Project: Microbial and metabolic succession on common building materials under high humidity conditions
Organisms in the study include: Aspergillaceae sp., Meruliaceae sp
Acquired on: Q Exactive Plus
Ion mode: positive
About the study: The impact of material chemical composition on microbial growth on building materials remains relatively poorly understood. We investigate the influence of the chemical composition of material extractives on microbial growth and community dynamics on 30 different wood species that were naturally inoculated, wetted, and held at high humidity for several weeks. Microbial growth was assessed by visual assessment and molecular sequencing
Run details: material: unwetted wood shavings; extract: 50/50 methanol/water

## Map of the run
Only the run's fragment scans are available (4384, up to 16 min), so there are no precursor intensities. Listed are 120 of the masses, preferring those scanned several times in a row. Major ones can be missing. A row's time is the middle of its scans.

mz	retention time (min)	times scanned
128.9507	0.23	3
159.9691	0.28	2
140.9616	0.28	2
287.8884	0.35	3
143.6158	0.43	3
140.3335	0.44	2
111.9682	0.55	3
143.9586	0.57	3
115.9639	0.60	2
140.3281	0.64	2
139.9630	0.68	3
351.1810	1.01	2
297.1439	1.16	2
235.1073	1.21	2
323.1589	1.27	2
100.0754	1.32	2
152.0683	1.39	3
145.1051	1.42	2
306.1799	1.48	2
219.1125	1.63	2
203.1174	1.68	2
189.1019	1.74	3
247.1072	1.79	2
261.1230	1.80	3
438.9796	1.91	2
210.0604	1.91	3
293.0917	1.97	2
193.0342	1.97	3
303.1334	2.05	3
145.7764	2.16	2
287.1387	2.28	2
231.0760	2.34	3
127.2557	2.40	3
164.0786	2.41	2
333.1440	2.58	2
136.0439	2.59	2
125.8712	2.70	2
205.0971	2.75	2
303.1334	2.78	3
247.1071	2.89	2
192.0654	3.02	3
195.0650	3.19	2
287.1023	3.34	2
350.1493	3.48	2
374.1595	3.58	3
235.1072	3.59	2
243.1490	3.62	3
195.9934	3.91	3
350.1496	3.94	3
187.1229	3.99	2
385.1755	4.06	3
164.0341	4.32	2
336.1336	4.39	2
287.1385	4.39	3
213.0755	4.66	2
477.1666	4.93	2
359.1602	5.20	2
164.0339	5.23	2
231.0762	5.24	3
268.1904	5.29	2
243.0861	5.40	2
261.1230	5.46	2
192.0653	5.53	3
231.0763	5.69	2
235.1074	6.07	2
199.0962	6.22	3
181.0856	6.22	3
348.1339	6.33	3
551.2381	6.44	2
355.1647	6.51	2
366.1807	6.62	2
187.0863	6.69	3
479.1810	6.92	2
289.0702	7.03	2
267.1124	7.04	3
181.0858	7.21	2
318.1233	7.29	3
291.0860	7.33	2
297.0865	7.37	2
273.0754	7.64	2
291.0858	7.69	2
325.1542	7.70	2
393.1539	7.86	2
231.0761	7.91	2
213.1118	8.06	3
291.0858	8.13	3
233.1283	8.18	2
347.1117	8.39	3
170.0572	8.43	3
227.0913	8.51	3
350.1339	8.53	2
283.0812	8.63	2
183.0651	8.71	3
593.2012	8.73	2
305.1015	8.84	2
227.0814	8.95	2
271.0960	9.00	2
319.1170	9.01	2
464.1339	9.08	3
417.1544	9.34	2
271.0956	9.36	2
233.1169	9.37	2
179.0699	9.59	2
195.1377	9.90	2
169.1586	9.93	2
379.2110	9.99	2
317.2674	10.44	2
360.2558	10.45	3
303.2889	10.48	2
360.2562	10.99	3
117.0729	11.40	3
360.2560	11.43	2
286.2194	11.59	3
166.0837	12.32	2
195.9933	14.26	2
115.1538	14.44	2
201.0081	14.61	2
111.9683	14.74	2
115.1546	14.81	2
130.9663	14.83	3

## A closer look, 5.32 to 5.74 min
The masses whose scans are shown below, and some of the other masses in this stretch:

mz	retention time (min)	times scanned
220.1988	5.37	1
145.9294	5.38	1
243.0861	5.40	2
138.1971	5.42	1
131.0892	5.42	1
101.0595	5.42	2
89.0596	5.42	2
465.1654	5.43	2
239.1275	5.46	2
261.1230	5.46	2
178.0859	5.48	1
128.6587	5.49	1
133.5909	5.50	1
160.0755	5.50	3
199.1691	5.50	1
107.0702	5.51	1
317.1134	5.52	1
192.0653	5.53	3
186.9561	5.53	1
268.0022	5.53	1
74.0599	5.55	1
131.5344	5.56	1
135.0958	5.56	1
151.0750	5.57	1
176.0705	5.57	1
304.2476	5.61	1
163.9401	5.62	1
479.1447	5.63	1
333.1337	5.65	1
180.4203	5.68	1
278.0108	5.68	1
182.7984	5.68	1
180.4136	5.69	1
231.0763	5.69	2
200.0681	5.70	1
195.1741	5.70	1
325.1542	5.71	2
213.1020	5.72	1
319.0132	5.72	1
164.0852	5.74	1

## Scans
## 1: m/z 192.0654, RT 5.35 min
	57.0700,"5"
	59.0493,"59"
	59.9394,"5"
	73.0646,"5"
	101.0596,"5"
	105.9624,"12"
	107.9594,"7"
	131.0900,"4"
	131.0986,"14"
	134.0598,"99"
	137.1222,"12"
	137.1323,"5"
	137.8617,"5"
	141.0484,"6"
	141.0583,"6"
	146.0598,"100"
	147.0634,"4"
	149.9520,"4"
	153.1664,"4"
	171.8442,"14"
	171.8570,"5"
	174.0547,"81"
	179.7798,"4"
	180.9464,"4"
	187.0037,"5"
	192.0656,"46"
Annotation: Likely formula C10H9NO3 ([M+H]+, ion C10H10NO3+).
Fragment ions:
  134.0598: C8H8NO+
  146.0598: C9H8NO+
  174.0547: C10H8NO2+
  192.0656: C10H10NO3+ (precursor)

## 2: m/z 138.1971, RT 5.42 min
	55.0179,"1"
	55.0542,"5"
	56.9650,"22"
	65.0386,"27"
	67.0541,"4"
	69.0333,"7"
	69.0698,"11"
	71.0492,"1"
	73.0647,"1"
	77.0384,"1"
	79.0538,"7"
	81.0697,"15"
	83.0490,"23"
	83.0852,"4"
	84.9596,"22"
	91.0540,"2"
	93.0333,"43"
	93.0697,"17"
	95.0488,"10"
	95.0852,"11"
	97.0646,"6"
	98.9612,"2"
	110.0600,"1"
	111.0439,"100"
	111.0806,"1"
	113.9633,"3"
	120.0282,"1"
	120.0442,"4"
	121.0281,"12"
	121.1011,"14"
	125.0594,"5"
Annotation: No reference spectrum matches. No confident formula.

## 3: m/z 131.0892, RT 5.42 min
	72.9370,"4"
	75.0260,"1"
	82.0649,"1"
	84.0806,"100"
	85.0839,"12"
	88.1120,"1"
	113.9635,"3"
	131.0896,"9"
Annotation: Likely formula C6H11NO2 ([M+H]+, ion C6H12NO2+). What was isolated is the M+1 isotope of that ion.

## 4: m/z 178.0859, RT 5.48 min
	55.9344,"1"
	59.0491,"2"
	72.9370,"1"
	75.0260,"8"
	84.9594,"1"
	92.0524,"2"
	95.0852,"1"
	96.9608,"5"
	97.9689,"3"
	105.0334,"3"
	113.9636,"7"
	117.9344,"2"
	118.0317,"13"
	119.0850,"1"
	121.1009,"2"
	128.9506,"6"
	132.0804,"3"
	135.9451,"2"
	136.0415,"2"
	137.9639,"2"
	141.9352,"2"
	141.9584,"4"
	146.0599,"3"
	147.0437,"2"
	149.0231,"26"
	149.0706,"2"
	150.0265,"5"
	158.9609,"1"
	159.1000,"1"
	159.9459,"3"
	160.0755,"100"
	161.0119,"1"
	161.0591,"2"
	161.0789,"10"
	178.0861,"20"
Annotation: Likely formula C10H11NO2 ([M+H]+, ion C10H12NO2+).
Possible structures for C10H11NO2 [M+H]+ (probability):
  5-Hydroxytryptophol, OCCc1c[nH]c2ccc(O)cc12 (0.06)
  3-hydroxy-2,3-dimethylisoindol-1-one, CN1C(=O)c2ccccc2C1(C)O (0.03)
  3-hydroxy-2-methyl-3,4-dihydroisoquinolin-1-one, CN1C(=O)c2ccccc2CC1O (0.03)
  none of these (0.88)
Fragment ions:
  160.0755: C10H10NO+
  178.0861: C10H12NO2+ (precursor)

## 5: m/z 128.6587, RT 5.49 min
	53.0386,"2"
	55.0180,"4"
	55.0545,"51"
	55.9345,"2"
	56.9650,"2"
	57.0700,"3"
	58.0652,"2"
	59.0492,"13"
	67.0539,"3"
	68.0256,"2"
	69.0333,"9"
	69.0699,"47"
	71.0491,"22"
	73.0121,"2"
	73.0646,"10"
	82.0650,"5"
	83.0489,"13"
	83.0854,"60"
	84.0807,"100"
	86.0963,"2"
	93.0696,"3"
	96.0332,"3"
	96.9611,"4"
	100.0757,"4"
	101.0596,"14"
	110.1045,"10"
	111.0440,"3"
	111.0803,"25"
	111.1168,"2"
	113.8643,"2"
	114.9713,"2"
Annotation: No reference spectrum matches. No confident formula.

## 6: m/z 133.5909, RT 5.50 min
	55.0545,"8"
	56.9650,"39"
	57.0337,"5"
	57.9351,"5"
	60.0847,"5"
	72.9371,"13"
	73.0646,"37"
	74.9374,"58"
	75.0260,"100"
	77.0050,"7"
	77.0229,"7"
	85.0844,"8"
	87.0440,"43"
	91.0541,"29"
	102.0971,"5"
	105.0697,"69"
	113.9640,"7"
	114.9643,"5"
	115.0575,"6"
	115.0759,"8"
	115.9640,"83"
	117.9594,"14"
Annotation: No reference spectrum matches. No confident formula.

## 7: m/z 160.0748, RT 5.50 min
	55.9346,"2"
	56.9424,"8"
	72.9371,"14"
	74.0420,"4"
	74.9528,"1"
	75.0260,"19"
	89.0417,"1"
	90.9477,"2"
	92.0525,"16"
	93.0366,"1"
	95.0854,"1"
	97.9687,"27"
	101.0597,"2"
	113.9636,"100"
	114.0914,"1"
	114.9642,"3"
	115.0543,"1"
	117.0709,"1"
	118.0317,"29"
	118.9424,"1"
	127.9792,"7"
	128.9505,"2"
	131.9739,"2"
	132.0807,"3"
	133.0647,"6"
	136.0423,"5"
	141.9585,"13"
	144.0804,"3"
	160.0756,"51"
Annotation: Tentative composition C10H10NO+. Another ion of the same compound would help confirm this. Some main peaks are unassigned, so the spectrum may be mixed.

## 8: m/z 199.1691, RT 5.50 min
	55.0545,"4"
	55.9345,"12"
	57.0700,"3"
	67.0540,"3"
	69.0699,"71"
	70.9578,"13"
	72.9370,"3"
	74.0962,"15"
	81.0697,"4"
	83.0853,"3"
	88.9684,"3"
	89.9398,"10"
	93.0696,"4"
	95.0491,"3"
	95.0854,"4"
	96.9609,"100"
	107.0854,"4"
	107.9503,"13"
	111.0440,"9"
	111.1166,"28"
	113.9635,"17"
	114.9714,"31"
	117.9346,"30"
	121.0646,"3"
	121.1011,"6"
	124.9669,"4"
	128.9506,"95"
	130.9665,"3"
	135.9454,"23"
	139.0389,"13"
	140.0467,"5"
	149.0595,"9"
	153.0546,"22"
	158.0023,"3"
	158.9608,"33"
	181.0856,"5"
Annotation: Likely formula C12H22O2 ([M+H]+, ion C12H23O2+). Some main peaks are unassigned, so the spectrum may be mixed.

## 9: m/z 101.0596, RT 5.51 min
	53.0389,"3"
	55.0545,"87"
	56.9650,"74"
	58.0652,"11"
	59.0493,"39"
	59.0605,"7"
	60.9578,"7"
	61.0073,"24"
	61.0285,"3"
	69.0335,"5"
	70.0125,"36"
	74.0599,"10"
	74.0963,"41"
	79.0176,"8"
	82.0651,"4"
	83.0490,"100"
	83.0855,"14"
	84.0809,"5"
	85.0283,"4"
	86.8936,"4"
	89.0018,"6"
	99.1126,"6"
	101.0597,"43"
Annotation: Ion formula C5H9O2+; adduct and structure open. Possibly formed in the source.
Fragment ions:
  55.0545: C4H7+
  59.0493: C3H7O+
  69.0335: C4H5O+
  83.0490: C5H7O+
  101.0597: C5H9O2+ (precursor)

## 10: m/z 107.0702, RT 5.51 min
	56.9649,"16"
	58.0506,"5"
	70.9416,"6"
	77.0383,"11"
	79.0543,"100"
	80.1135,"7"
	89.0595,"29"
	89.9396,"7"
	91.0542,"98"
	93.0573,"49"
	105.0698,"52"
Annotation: Ion formula C4H11O3+; adduct and structure open. Some main peaks are unassigned, so the spectrum may be mixed.

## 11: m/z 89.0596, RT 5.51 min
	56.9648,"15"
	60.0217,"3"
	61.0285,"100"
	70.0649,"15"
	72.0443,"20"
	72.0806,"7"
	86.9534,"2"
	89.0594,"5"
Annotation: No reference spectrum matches. No confident formula. Precursor loses C2H4 to 61.0285. Small ions: 61.0285 C2H5O2+.

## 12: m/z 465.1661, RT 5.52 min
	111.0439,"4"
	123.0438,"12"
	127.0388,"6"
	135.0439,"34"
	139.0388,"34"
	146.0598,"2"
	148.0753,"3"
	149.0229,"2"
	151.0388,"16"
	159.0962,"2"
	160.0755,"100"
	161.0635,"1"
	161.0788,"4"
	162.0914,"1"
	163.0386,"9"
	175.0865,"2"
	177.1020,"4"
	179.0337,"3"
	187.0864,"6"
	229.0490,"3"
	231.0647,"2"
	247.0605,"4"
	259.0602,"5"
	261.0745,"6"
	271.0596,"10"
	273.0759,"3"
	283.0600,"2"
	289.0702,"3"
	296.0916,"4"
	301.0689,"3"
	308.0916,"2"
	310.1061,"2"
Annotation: Tentative composition C25H25N2O7+.
Fragment ions:
  123.0438: C7H7O2+
  127.0388: C6H7O3+
  135.0439: C8H7O2+
  139.0388: C7H7O3+
  151.0388: C8H7O3+
  160.0755: C10H10NO+
  163.0386: C9H7O3+
  187.0864: C11H11N2O+
  247.0605: C13H11O5+
  259.0602: C14H11O5+
  261.0745: C14H13O5+
  271.0596: C15H11O5+

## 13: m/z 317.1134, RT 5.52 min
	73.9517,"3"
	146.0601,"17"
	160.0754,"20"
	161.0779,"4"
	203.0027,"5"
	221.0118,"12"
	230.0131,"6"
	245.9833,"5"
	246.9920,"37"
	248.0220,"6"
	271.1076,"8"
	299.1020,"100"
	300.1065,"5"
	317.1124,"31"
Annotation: Likely calcium adduct ion: CaC12H23NO6+.

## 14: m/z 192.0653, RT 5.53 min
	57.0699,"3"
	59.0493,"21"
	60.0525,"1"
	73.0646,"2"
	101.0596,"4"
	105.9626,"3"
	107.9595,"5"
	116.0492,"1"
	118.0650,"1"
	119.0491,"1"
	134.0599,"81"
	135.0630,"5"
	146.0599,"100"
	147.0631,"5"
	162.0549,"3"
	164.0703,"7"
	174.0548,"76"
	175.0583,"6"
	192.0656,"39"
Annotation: Likely formula C10H9NO3 ([M+H]+, ion C10H10NO3+).
Fragment ions:
  134.0599: C8H8NO+
  146.0599: C9H8NO+
  164.0703: C9H10NO2+
  174.0548: C10H8NO2+
  192.0656: C10H10NO3+ (precursor)

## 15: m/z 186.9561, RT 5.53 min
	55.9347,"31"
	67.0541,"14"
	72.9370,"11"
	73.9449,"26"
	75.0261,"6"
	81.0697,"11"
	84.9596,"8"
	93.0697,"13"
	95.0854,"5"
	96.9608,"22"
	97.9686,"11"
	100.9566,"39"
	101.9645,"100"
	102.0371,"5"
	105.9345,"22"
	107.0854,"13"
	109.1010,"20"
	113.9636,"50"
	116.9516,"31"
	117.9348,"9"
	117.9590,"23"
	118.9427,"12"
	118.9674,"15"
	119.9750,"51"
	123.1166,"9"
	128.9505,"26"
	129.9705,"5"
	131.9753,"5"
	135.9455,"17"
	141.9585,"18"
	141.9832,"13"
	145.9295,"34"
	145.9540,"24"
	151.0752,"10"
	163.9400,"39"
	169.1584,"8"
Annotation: Reads as inorganic or metal-containing ion.

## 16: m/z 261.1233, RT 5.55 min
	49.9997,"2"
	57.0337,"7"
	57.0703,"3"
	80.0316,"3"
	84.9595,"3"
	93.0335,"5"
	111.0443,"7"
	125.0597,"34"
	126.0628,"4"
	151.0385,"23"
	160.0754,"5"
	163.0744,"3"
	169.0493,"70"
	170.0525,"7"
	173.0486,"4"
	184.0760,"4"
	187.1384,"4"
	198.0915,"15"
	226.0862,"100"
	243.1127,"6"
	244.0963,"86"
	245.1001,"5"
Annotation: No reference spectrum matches. No confident formula. Precursor loses NH3 to 244.0963, H2O + NH3 to 226.0862. Small ions: 125.0597 C7H9O2+, 111.0443 C6H7O2+, 57.0337 C3H5O+.

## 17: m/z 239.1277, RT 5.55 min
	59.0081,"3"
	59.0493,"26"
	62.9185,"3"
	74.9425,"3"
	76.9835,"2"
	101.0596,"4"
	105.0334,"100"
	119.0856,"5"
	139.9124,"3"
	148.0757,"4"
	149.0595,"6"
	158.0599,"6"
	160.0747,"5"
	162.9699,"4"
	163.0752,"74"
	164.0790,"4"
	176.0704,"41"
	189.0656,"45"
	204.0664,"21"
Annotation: Likely formula C13H18O4 ([M+H]+, ion C13H19O4+).
Possible structures for C13H18O4 [M+H]+ (probability):
  1-(2-hydroxypropoxy)propan-2-yl benzoate, CC(O)COCC(C)OC(=O)c1ccccc1 (0.14)
  2-(2-hydroxypropoxy)propyl benzoate, CC(O)COC(C)COC(=O)c1ccccc1 (0.05)
  1-(1-hydroxypropan-2-yloxy)propan-2-yl benzoate, CC(CO)OCC(C)OC(=O)c1ccccc1 (0.04)
  2-(1-hydroxypropan-2-yloxy)propyl benzoate, CC(CO)OC(C)COC(=O)c1ccccc1 (0.03)
  none of these (0.74)
Fragment ions:
  59.0493: C3H7O+
  105.0334: C7H5O+
  119.0856: C9H11+
  149.0595: C9H9O2+
  163.0752: C10H11O2+

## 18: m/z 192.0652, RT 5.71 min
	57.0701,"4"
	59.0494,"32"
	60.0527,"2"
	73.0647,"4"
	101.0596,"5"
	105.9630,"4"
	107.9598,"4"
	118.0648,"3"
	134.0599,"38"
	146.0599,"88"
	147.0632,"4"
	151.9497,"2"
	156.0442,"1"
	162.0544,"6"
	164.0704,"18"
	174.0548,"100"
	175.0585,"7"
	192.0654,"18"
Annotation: Likely formula C10H9NO3 ([M+H]+, ion C10H10NO3+).
Fragment ions:
  134.0599: C8H8NO+
  146.0599: C9H8NO+
  162.0544: C9H8NO2+
  164.0704: C9H10NO2+
  174.0548: C10H8NO2+
  192.0654: C10H10NO3+ (precursor)

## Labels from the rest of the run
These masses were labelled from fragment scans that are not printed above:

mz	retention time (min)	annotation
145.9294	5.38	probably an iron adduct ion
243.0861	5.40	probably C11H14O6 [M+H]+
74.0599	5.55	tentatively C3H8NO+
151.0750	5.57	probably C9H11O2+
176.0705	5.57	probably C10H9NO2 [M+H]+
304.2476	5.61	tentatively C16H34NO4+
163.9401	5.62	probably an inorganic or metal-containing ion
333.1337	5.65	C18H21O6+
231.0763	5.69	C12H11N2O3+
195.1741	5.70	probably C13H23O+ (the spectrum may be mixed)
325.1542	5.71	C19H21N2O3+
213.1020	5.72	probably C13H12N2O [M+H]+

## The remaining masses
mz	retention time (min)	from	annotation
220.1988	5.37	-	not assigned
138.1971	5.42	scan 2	not assigned
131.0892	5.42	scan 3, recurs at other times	perhaps an isotope peak of C6H12NO2+ (perhaps background, or a peak's tail)
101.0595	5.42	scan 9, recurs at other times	C5H9O2+ (perhaps background, or a peak's tail)
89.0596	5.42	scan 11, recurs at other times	not assigned (perhaps background, or a peak's tail)
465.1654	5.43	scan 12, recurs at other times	tentatively C25H25N2O7+ (perhaps background, or a peak's tail)
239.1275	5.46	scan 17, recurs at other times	probably C13H18O4 [M+H]+ (perhaps background, or a peak's tail)
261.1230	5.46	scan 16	not assigned
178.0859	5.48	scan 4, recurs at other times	probably C10H11NO2 [M+H]+ (perhaps background, or a peak's tail)
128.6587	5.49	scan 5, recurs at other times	not assigned (perhaps background, or a peak's tail)
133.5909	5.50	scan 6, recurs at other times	not assigned (perhaps background, or a peak's tail)
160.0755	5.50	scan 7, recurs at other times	tentatively C10H10NO+ (the spectrum may be mixed) (perhaps background, or a peak's tail)
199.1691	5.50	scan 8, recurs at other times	probably C12H22O2 [M+H]+ (the spectrum may be mixed) (perhaps background, or a peak's tail)
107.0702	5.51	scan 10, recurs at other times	probably C4H11O3+ (the spectrum may be mixed) (perhaps background, or a peak's tail)
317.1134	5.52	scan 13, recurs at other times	probably a calcium adduct ion (perhaps background, or a peak's tail)
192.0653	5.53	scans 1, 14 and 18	probably C10H9NO3 [M+H]+
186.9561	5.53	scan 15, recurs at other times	probably an inorganic or metal-containing ion (perhaps background, or a peak's tail)
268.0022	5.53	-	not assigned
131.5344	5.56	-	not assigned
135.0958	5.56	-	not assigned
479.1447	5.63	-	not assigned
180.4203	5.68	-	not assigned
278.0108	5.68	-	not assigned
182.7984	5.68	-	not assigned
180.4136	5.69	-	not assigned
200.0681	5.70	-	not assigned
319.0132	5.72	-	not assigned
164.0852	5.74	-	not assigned